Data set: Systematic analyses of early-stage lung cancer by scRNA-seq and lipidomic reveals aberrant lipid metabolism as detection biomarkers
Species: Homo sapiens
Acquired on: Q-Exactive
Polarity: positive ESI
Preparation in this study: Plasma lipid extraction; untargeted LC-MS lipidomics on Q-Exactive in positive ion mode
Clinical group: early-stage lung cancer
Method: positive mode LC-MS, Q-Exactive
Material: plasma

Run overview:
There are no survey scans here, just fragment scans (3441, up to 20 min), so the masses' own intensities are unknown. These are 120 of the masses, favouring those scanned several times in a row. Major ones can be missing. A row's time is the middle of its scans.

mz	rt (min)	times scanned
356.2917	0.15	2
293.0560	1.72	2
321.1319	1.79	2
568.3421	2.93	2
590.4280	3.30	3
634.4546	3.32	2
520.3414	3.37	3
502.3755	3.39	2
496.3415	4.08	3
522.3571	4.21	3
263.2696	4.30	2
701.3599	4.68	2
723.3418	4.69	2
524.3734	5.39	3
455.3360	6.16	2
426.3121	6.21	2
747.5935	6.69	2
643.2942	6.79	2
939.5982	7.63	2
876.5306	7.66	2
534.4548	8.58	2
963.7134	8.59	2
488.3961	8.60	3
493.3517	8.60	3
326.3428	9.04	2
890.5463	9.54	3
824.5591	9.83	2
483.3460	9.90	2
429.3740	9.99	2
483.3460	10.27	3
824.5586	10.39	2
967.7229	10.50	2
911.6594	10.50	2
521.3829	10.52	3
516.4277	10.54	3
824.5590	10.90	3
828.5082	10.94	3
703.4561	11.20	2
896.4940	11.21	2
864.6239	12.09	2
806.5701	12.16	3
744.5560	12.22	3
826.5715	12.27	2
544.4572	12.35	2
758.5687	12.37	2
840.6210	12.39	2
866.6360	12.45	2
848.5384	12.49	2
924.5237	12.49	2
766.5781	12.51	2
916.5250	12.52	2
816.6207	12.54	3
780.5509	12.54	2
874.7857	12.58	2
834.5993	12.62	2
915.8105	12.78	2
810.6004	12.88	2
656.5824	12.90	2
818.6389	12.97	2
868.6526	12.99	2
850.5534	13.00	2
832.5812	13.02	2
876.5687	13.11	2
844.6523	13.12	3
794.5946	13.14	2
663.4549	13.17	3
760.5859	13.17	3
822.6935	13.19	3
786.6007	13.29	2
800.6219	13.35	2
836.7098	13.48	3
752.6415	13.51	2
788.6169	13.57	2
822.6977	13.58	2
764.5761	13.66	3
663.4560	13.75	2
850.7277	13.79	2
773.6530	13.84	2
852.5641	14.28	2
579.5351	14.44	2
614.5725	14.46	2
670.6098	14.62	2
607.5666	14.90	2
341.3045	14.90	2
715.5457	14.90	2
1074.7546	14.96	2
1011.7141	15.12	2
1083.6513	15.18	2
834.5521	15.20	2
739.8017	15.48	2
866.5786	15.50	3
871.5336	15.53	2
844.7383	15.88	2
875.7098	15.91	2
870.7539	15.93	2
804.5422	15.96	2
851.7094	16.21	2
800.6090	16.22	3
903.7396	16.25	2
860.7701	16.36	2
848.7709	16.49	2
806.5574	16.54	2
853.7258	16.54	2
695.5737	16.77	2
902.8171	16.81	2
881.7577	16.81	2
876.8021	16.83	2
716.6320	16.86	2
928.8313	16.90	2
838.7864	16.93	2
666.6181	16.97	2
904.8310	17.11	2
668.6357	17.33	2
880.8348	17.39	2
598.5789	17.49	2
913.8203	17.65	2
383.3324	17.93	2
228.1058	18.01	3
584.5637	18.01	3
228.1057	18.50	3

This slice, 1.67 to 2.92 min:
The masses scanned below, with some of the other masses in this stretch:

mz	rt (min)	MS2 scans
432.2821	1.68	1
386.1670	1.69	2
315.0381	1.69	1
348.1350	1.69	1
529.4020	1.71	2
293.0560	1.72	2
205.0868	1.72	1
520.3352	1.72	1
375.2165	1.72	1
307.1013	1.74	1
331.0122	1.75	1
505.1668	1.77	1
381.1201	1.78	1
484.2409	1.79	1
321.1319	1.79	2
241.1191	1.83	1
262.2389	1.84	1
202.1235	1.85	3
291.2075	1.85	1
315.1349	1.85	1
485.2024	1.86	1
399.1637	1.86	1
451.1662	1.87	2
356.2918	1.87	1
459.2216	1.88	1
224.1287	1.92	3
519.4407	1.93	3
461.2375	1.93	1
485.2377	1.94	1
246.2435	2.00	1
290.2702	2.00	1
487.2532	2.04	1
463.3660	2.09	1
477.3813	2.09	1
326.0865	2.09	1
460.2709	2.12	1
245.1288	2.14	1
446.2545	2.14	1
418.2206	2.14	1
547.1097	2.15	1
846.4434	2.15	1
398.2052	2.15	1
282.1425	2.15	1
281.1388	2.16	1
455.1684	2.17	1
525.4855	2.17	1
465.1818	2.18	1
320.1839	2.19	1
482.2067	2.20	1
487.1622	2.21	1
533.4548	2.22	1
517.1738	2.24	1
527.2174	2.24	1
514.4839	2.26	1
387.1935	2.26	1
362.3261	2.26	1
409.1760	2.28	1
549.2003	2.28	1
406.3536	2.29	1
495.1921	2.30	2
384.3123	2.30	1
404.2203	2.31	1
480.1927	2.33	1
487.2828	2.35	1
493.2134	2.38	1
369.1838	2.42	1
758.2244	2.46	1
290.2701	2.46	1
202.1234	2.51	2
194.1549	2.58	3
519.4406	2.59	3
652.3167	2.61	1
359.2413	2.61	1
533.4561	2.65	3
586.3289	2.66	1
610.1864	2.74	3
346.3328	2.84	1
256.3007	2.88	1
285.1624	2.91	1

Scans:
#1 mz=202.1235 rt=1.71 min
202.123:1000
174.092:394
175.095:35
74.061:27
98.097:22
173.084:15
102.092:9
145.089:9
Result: [M+H]+ of C13H15NO; best candidate, uncertain: 6-ethoxy-2,4-dimethylquinoline, CCOc1ccc2nc(C)cc(C)c2c1. Confidence 0.65.
Ranked candidates for C13H15NO [M+H]+:
- 0.65 6-ethoxy-2,4-dimethylquinoline, CCOc1ccc2nc(C)cc(C)c2c1
- 0.35 other
Annotated peaks:
- 202.123 = precursor
- 174.092 = C11H12NO+
- 98.097 = C6H12N+
- 74.061 = C3H8NO+

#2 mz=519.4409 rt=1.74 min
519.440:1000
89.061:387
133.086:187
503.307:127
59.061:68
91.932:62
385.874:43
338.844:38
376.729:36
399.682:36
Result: Ion formula probably C31H60NaO4+. Another ion of the same compound would help confirm this. Confidence 0.67.

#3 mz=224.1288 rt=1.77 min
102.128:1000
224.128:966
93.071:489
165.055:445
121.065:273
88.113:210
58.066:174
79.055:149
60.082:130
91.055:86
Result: Ion formula C12H18NO3+; adduct and structure open. Confidence 1.00.
Annotated peaks:
- 224.128 = precursor
- 165.055 = C9H9O3+
- 121.065 = C8H9O+
- 93.071 = C7H9+
- 91.055 = C7H7+
- 88.113 = C5H14N+
- 79.055 = C6H7+
- 60.082 = C3H10N+
- 58.066 = C3H8N+

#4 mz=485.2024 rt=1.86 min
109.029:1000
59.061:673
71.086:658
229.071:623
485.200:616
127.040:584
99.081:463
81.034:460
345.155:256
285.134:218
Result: Small ions: 71.086 C5H11+, 59.061 C2H7N2+.

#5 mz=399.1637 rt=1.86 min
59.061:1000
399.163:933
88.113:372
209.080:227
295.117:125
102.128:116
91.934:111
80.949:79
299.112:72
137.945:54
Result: Candidate ion formulas, none certain: C15H23N6O7+ 0.16. Small ions: 102.128 C6H16N+, 88.113 C5H14N+, 59.061 C2H7N2+.

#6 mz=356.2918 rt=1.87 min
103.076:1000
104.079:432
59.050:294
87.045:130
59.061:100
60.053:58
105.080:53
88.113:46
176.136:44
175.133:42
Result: Likely formula C17H36O6 ([M+NH4]+, ion C17H40NO6+). What was isolated is the M+2 isotope of that ion. Confidence 0.73.

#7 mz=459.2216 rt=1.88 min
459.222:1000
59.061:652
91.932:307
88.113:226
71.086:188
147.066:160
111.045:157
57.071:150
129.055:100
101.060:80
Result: Small ions: 88.113 C5H14N+, 71.086 C5H11+, 59.061 C2H7N2+, 57.071 C4H9+.

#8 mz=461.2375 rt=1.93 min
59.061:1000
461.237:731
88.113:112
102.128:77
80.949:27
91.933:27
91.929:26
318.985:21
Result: Small ions: 102.128 C6H16N+, 88.113 C5H14N+, 59.061 C2H7N2+.

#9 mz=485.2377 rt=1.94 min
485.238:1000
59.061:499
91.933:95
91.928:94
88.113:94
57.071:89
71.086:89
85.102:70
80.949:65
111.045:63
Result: Small ions: 88.113 C5H14N+, 85.102 C6H13+, 71.086 C5H11+, 59.061 C2H7N2+, 57.071 C4H9+.

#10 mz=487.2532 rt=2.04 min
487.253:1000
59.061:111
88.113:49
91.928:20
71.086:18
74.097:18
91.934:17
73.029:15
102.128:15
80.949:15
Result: Small ions: 102.128 C6H16N+, 88.113 C5H14N+, 74.097 C4H12N+, 73.029 C3H5O2+, 71.086 C5H11+, 59.061 C2H7N2+.

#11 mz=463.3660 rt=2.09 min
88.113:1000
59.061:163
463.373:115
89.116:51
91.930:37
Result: Candidate ion formulas, none certain: C26H47N4O3+ 0.31. Small ions: 88.113 C5H14N+, 59.061 C2H7N2+.

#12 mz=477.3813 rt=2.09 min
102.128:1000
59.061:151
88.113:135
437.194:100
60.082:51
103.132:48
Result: Candidate ion formulas, none certain: C27H49N4O3+ 0.38. Small ions: 102.128 C6H16N+, 88.113 C5H14N+, 60.082 C3H10N+, 59.061 C2H7N2+.

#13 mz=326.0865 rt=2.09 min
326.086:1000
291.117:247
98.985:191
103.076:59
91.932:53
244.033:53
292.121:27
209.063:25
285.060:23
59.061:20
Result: C18H13ClFN3, seen as [M+H]+; assigned to Midazolam, Cc1ncc2n1-c1ccc(Cl)cc1C(c1ccccc1F)=NC2.

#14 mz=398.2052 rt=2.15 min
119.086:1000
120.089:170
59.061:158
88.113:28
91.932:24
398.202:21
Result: Ion formula probably C24H29O5+. What was isolated is the M+1 isotope of that ion. Confidence 0.81.

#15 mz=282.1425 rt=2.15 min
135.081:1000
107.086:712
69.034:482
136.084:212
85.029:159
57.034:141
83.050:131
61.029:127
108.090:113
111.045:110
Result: Candidate ion formulas, none certain: C14H18F2N3O+ 0.26. Small ions: 85.029 C4H5O2+, 61.029 C2H5O2+, 57.034 C3H5O+.

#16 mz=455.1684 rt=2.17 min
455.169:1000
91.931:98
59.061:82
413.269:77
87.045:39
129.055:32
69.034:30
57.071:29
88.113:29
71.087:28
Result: Small ions: 88.113 C5H14N+, 87.045 C4H7O2+, 71.087 C5H11+, 59.061 C2H7N2+, 57.071 C4H9+.

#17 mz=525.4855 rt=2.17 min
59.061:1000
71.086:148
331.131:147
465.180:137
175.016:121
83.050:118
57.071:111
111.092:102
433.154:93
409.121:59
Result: Small ions: 111.092 C6H11N2+, 71.086 C5H11+, 59.061 C2H7N2+, 57.071 C4H9+.

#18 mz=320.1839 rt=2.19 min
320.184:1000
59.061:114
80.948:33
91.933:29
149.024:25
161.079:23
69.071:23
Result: Small ions: 69.071 C5H9+, 59.061 C2H7N2+.

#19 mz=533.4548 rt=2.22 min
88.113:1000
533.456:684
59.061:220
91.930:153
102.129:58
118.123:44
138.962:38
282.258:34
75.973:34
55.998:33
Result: Ion formula C32H62NaO4+; adduct and structure open. Another ion of the same compound would help confirm this. Much of the strong signal is not assigned to this ion.

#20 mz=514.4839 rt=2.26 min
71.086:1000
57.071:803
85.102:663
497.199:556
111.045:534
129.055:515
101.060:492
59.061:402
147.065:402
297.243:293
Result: Likely formula C31H60O4 ([M+NH4]+, ion C31H64NO4+). Confidence 0.96.
Ranked candidates for C31H60O4 [M+NH4]+:
- 0.11 1-O-dodecyl 6-O-tridecyl hexanedioate, CCCCCCCCCCCCCOC(=O)CCCCC(=O)OCCCCCCCCCCCC
- 0.04 CC(C)CCCCCCCCCCOC(=O)CCCCC(=O)OCCCCCCCCCC(C)C (in silico)
- 0.85 other
Annotated peaks:
- 147.065 = C6H11O4+
- 129.055 = C6H9O3+
- 111.045 = C6H7O2+
- 101.060 = C5H9O2+
- 85.102 = C6H13+
- 71.086 = C5H11+
- 57.071 = C4H9+

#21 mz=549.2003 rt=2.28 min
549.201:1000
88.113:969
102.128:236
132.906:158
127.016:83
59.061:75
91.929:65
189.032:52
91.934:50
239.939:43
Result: Ion formula probably C22H40NaO10P2+. Another ion of the same compound would help confirm this. Much of the strong signal is not assigned to this ion.

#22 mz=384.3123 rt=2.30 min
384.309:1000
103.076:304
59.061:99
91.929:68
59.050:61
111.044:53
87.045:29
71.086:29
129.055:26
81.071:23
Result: Likely formula C20H43NO4 ([M+Na]+, ion C20H43NNaO4+). Another ion of the same compound would help confirm this. Confidence 0.71.
Annotated peaks:
- 384.309 = precursor
- 129.055 = C6H9O3+
- 111.044 = C6H7O2+
- 103.076 = C5H11O2+
- 87.045 = C4H7O2+
- 81.071 = C6H9+
- 71.086 = C5H11+
- 59.050 = C3H7O+

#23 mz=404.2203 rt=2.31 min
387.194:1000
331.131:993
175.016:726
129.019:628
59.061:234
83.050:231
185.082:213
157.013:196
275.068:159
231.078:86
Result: Reads as metal adduct ion. Confidence 0.57.

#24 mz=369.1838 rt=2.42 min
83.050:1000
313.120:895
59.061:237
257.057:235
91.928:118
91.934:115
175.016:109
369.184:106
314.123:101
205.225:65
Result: Ion formula probably C21H25N2O4+. This scan alone may not settle the call. Confidence 0.69.
Annotated peaks:
- 369.184 = precursor
- 313.120 = C17H17N2O4+
- 257.057 = C13H9N2O4+
- 83.050 = C5H7O+
- 59.061 = C2H7N2+

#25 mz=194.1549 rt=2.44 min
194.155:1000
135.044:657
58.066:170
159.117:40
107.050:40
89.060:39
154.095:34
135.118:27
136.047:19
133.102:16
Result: Small ions: 58.066 C3H8N+.

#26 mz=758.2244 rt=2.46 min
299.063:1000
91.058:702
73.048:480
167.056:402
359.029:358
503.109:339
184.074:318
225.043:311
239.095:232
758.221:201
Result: Reads as siloxane background ion. Confidence 0.95.

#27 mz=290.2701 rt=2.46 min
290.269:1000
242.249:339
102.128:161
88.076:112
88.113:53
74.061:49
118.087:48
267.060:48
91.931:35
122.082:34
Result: Likely formula C16H36NO3 ([M]+, ion C16H36NO3+). Confidence 0.72.
Ranked candidates for C16H36NO3 [M]+:
- 0.47 dodecyl-hydroxy-bis(2-hydroxyethyl)azanium, CCCCCCCCCCCC[N+](O)(CCO)CCO
- 0.06 CCCCCCCCCCCC[N+](CO)(CO)CCO (in silico)
- 0.47 other
Annotated peaks:
- 290.269 = precursor
- 242.249 = C15H32NO+
- 122.082 = C4H12NO3+
- 118.087 = C5H12NO2+
- 102.128 = C6H16N+
- 88.113 = C5H14N+
- 88.076 = C4H10NO+
- 74.061 = C3H8NO+

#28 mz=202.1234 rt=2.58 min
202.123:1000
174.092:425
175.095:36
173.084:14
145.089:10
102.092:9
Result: [M+H]+ of C13H15NO; best candidate, uncertain: 6-ethoxy-2,4-dimethylquinoline, CCOc1ccc2nc(C)cc(C)c2c1. Confidence 0.67.
Ranked candidates for C13H15NO [M+H]+:
- 0.67 6-ethoxy-2,4-dimethylquinoline, CCOc1ccc2nc(C)cc(C)c2c1
- 0.33 other
Annotated peaks:
- 202.123 = precursor
- 174.092 = C11H12NO+

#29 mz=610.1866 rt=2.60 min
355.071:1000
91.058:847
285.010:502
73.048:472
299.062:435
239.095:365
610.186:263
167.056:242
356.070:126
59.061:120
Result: Reads as siloxane background ion. Confidence 0.95.

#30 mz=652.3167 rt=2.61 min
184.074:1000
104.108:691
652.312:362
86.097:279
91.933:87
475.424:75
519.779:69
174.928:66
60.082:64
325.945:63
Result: Small ions: 104.108 C5H14NO+, 86.097 C5H12N+, 60.082 C3H10N+. Often a marker: 104.108 (choline); isomers are possible.

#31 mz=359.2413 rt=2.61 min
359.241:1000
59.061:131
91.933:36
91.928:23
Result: Ion formula C17H36NaO6+; adduct and structure open. Another ion of the same compound would help confirm this.

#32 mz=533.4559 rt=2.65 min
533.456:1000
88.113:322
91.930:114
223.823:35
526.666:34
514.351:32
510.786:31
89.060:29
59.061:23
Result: Ion formula C32H62NaO4+; adduct and structure open. Another ion of the same compound would help confirm this.

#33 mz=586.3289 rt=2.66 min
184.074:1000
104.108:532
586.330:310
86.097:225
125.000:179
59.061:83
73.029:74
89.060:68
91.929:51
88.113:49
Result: Small ions: 104.108 C5H14NO+, 89.060 C4H9O2+, 86.097 C5H12N+, 73.029 C3H5O2+, 59.061 C2H7N2+. Often a marker: 104.108 (choline); isomers are possible.

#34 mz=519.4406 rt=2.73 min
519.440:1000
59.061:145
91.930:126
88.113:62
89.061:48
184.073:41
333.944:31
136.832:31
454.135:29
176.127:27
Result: Ion formula C31H60NaO4+; adduct and structure open. Another ion of the same compound would help confirm this.

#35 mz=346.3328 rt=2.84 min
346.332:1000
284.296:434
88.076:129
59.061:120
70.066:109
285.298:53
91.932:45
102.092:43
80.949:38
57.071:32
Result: Tentatively 2-[2-(2-hydroxyethoxy)ethyl-tetradecylamino]ethanol, CCCCCCCCCCCCCCN(CCO)CCOCCO or a related isomer (C20H43NO3, [M+H]+). Confidence 0.54.
Annotated peaks:
- 346.332 = precursor
- 284.296 = C18H38NO+
- 102.092 = C5H12NO+
- 88.076 = C4H10NO+
- 70.066 = C4H8N+
- 57.071 = C4H9+

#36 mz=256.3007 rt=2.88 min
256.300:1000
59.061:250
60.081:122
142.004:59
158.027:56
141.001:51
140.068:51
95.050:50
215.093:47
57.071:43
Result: Ion formula C17H38N+; adduct and structure open.

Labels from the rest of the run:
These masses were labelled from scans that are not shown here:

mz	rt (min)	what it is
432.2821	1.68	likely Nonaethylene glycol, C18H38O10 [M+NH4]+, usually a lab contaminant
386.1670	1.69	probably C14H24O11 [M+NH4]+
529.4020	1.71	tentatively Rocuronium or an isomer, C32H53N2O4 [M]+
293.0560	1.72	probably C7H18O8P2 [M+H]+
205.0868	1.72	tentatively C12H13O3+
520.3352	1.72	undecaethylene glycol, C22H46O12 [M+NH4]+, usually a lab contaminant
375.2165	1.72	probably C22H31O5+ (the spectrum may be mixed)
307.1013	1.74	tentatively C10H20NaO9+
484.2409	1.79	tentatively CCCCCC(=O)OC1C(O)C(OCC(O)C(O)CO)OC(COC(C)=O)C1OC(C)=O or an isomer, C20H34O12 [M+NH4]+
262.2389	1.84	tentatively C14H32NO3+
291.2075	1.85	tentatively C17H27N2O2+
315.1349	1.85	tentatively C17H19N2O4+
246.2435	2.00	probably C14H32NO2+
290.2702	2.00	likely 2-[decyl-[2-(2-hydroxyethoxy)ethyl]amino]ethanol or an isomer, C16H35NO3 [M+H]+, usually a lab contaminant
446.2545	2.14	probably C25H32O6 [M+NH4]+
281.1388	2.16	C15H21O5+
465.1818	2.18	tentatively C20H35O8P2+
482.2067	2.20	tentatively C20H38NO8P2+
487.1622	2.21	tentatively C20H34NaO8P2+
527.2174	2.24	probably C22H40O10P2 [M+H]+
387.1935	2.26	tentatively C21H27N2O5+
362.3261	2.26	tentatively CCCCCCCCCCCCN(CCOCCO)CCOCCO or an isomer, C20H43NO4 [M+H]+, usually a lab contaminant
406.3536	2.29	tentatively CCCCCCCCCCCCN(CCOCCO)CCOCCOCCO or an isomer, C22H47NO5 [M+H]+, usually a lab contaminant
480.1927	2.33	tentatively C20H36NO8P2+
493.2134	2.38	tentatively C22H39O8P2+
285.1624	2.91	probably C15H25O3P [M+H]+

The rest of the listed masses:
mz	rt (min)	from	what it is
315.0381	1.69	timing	probably [M+Na]+ of the molecule that gives 293.0560 (C7H18O8P2)
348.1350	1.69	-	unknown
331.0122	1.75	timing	probably [M+K]+ of the molecule that gives 293.0560 (C7H18O8P2)
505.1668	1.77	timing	probably [M+K]+ of the molecule that gives 484.2409 (C20H34O12)
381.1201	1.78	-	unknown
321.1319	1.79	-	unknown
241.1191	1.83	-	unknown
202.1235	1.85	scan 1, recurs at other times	tentatively 6-ethoxy-2,4-dimethylquinoline, C13H15NO [M+H]+ (perhaps background, or a peak's tail)
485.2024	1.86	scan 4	unknown
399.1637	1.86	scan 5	unknown
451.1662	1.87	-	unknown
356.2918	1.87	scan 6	perhaps an isotope peak of C17H40NO6+
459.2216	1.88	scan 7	unknown
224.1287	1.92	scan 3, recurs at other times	C12H18NO3+ (perhaps background, or a peak's tail)
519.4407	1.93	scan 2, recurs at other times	tentatively C31H60NaO4+ (perhaps background, or a peak's tail)
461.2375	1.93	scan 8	unknown
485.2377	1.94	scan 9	unknown
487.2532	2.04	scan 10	unknown
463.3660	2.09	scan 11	unknown
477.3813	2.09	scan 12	unknown
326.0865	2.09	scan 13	likely Midazolam, C18H13ClFN3 [M+H]+
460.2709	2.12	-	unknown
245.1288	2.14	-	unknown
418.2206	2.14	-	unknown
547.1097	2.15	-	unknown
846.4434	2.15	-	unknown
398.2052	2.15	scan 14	perhaps an isotope peak of C24H29O5+
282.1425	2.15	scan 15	unknown
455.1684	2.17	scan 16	unknown
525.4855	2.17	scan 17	unknown
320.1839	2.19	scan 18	unknown
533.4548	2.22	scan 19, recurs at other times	probably C32H62NaO4+ (the spectrum may be mixed) (perhaps background, or a peak's tail)
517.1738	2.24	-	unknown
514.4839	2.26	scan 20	probably C31H60O4 [M+NH4]+
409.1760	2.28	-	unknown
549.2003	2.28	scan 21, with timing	probably [M+Na]+ of the molecule that gives 527.2174 (C22H40O10P2)
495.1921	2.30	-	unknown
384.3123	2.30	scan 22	probably C20H43NO4 [M+Na]+
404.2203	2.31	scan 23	probably a metal adduct ion
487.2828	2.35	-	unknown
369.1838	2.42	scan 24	tentatively C21H25N2O4+
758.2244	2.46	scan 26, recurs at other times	probably a siloxane background ion (perhaps background, or a peak's tail)
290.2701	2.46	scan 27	probably C16H36NO3 [M]+
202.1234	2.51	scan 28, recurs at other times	tentatively 6-ethoxy-2,4-dimethylquinoline, C13H15NO [M+H]+ (perhaps background, or a peak's tail)
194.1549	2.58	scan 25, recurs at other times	unknown (perhaps background, or a peak's tail)
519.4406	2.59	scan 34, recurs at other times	probably C31H60NaO4+ (perhaps background, or a peak's tail)
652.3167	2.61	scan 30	unknown
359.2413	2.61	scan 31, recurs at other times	probably C17H36NaO6+ (perhaps background, or a peak's tail)
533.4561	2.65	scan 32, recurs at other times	probably C32H62NaO4+ (perhaps background, or a peak's tail)
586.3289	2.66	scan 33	unknown
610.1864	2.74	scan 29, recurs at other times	probably a siloxane background ion (perhaps background, or a peak's tail)
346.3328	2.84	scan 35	tentatively 2-[2-(2-hydroxyethoxy)ethyl-tetradecylamino]ethanol or an isomer, C20H43NO3 [M+H]+, usually a lab contaminant
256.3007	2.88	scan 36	probably C17H38N+

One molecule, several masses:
- At 1.72 min, 3 masses probably come from one molecule, C7H18O8P2: 293.0560 [M+H]+, 315.0381 [M+Na]+ and 331.0122 [M+K]+.
- At 1.79 min, 2 masses probably come from one molecule, tentatively CCCCCC(=O)OC1C(O)C(OCC(O)C(O)CO)OC(COC(C)=O)C1OC(C)=O or an isomer (C20H34O12): 484.2409 [M+NH4]+ and 505.1668 [M+K]+.
- At 2.24 min, 2 masses probably come from one molecule, C22H40O10P2: 527.2174 [M+H]+ and 549.2003 [M+Na]+.